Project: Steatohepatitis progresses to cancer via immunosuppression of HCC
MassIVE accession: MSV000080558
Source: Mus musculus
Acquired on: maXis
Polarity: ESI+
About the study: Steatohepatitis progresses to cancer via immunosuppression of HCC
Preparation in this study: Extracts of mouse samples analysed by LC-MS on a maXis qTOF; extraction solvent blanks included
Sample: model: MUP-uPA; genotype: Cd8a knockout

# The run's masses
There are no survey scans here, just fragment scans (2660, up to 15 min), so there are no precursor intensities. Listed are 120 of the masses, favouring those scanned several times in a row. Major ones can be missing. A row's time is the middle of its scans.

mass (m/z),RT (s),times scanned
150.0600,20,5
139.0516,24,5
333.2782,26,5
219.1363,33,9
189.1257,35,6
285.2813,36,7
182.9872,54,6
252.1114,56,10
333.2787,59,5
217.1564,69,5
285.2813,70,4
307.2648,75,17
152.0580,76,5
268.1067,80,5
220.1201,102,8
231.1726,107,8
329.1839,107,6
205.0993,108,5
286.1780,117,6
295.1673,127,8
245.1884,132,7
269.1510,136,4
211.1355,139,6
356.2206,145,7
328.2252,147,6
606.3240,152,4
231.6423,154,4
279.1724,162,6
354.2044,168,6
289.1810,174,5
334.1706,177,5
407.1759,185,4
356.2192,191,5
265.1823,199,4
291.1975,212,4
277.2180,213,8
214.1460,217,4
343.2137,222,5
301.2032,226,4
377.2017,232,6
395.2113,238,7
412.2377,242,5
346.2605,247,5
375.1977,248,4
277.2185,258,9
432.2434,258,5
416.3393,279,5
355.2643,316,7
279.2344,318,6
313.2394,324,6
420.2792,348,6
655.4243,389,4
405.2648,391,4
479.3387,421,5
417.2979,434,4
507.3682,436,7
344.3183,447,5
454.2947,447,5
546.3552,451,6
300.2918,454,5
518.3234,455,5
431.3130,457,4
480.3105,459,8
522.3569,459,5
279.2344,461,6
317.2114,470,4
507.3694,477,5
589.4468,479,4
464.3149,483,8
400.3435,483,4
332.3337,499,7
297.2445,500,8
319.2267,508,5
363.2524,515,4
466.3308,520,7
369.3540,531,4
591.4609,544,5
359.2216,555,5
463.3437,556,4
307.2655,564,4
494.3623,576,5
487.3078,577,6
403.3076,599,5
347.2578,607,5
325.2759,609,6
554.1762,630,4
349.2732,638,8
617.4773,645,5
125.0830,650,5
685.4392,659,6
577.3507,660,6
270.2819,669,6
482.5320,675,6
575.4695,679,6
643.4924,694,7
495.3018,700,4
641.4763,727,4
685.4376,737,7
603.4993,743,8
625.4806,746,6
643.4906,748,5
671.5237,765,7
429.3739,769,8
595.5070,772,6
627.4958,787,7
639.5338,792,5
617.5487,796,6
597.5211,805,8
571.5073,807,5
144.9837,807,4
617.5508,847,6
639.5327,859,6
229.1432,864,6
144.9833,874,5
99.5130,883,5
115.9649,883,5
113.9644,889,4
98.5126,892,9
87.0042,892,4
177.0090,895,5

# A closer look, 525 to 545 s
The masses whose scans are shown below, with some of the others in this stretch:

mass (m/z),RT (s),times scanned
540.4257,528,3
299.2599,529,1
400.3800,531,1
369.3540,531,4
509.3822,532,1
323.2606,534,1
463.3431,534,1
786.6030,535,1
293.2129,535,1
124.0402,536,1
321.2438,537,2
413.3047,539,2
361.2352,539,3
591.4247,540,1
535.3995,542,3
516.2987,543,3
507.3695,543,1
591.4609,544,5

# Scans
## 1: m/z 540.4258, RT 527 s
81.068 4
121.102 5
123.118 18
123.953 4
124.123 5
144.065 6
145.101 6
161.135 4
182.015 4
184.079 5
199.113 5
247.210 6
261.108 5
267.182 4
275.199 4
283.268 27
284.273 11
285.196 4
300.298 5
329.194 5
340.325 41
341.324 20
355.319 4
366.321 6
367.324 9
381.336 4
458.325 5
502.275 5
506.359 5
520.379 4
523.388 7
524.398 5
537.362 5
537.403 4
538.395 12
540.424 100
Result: Best ion formula, uncertain: C31H58NO6+.

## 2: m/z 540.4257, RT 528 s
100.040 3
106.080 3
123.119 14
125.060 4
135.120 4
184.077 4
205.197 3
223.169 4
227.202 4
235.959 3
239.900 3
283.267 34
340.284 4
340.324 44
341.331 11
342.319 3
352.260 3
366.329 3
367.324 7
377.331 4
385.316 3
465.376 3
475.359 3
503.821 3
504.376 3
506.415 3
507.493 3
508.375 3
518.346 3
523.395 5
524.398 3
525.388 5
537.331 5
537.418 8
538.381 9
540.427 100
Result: Best ion formula, uncertain: C31H58NO6+.

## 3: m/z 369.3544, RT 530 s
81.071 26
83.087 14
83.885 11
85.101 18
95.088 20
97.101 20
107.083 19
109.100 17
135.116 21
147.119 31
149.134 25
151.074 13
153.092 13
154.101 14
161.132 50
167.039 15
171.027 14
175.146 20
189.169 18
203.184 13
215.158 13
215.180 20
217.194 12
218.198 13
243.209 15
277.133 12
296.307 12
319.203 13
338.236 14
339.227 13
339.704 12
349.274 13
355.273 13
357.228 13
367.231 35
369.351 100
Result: Ion formula C27H45+; adduct and structure open. This scan alone may not settle the call. Some main peaks are unassigned, so the spectrum may be mixed.

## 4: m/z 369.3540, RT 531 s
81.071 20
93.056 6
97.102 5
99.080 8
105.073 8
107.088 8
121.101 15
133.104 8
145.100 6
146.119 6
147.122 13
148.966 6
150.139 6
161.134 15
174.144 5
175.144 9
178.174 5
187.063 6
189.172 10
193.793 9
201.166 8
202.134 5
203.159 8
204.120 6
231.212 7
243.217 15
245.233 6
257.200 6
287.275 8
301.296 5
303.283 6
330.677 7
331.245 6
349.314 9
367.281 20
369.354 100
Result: Ion formula C27H45+; adduct and structure open. This scan alone may not settle the call.

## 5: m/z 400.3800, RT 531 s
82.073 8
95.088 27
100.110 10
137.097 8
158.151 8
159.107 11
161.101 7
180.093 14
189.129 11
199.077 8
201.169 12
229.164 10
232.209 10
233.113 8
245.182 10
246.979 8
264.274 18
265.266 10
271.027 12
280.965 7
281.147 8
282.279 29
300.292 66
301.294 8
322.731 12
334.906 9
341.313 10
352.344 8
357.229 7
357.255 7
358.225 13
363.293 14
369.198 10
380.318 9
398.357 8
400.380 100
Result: Best ion formula, uncertain: C24H50NO3+. This scan alone may not settle the call.

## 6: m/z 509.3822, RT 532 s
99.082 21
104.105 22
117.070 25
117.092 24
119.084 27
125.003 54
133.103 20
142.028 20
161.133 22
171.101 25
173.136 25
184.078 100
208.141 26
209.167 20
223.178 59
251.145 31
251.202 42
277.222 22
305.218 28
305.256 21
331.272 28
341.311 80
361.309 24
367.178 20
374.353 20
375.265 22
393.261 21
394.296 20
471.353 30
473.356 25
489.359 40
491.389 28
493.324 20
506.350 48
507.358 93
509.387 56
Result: Low-mass fragments fit 161.133 C12H17+, 117.070 C9H9+, 99.082 C6H11O+.

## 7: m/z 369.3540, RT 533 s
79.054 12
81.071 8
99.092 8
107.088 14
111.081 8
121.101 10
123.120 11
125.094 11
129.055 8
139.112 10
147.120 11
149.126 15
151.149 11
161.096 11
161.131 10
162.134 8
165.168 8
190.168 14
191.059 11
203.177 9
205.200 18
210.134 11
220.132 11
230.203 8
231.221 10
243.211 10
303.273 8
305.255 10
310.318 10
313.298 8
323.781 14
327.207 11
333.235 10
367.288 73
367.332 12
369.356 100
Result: Low-mass fragments fit 151.149 C11H19+, 121.101 C9H13+, 99.092 C5H11N2+, 81.071 C6H9+, 79.054 C6H7+.

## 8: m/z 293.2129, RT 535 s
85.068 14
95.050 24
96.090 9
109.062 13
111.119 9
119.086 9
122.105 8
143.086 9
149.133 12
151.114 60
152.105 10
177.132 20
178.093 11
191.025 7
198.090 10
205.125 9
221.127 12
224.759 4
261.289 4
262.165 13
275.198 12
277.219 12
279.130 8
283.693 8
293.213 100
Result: Low-mass fragments fit 149.133 C11H17+, 119.086 C9H11+.

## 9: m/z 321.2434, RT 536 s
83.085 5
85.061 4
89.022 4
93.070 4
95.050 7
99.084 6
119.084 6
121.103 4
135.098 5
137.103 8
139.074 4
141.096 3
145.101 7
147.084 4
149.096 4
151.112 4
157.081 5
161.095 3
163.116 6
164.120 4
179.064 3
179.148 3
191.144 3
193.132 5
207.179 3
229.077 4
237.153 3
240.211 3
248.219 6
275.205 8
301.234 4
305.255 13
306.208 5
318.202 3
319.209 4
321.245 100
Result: Best ion formula, uncertain: C20H33O3+. This scan alone may not settle the call.

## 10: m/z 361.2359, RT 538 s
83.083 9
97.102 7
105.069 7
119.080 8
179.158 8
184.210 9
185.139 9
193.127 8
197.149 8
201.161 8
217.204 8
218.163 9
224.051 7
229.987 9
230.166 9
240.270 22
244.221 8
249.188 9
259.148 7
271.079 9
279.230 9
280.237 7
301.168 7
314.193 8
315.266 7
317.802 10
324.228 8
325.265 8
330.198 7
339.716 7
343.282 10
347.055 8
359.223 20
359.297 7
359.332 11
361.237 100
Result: Best ion formula, uncertain: C22H33O4+. This scan alone may not settle the call.

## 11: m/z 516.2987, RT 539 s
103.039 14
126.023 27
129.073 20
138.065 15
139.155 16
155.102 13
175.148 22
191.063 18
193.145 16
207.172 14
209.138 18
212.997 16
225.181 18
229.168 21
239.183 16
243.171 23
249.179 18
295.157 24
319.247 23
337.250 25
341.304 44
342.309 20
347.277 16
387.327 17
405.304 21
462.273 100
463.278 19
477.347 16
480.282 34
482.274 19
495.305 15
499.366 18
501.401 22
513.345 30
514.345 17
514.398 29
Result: Best ion formula, uncertain: C26H46NO7S+.

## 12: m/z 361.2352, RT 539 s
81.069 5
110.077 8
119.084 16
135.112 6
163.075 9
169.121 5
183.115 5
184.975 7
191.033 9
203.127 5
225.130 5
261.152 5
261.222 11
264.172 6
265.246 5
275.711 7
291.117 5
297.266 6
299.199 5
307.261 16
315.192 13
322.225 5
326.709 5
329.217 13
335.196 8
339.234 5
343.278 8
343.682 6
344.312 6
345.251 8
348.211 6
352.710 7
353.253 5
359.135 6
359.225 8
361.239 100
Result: Best ion formula, uncertain: C22H33O4+. This scan alone may not settle the call.

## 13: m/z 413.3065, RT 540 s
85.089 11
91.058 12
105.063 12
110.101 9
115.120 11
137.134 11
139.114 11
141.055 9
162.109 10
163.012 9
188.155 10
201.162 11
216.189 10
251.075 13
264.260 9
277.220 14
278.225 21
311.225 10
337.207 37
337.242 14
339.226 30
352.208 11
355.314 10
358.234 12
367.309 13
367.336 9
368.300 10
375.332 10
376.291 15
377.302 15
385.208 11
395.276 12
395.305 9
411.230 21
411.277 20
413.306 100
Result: Ion formula C27H41O3+; adduct and structure open. This scan alone may not settle the call. Some main peaks are unassigned, so the spectrum may be mixed.

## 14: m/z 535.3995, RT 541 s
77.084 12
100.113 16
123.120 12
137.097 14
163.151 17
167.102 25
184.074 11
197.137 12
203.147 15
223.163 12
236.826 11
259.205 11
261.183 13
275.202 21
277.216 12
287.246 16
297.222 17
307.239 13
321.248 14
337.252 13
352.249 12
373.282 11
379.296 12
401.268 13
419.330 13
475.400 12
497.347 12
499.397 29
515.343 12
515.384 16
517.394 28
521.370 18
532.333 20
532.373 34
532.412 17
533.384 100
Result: Low-mass fragments fit 100.113 C6H14N+.

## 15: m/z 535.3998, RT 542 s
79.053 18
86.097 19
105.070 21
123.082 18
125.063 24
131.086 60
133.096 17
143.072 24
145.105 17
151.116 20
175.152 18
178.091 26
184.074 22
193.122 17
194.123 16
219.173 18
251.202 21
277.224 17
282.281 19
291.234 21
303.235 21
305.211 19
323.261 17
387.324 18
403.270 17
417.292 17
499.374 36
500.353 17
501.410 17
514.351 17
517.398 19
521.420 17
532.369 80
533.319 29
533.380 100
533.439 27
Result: Losses from the precursor: H2S to 501.410. Low-mass fragments fit 123.082 C8H11O+, 105.070 C8H9+, 86.097 C5H12N+.

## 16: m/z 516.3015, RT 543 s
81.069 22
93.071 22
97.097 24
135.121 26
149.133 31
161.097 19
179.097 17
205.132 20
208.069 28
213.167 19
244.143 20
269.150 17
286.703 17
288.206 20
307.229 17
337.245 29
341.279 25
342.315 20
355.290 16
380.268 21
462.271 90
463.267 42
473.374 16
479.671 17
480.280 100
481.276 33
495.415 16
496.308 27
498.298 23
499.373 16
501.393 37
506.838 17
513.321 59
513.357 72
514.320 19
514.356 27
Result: Best ion formula, uncertain: C26H46NO7S+.

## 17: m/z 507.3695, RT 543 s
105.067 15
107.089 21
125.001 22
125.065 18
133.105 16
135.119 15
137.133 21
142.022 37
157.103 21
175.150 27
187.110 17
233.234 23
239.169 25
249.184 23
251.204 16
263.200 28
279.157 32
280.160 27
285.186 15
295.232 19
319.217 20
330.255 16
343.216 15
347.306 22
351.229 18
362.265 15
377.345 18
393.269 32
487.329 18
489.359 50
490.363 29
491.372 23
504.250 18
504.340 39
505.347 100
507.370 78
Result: Losses from the precursor: H2O to 489.359. Low-mass fragments fit 137.133 C10H17+.

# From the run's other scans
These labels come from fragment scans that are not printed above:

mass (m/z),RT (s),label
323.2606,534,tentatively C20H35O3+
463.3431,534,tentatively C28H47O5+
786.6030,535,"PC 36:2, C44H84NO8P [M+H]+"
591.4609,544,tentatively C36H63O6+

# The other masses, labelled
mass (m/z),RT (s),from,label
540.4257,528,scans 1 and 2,tentatively C31H58NO6+
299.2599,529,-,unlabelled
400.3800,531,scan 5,tentatively C24H50NO3+
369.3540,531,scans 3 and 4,probably C27H45+ (the spectrum may be mixed)
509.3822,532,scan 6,unlabelled
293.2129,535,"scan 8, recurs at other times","unlabelled (perhaps background, or a peak's tail)"
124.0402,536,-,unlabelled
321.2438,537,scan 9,tentatively C20H33O3+
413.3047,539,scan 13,probably C27H41O3+ (the spectrum may be mixed)
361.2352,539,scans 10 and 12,tentatively C22H33O4+
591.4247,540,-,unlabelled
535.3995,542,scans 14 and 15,unlabelled
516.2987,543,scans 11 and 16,tentatively C26H46NO7S+
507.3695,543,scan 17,unlabelled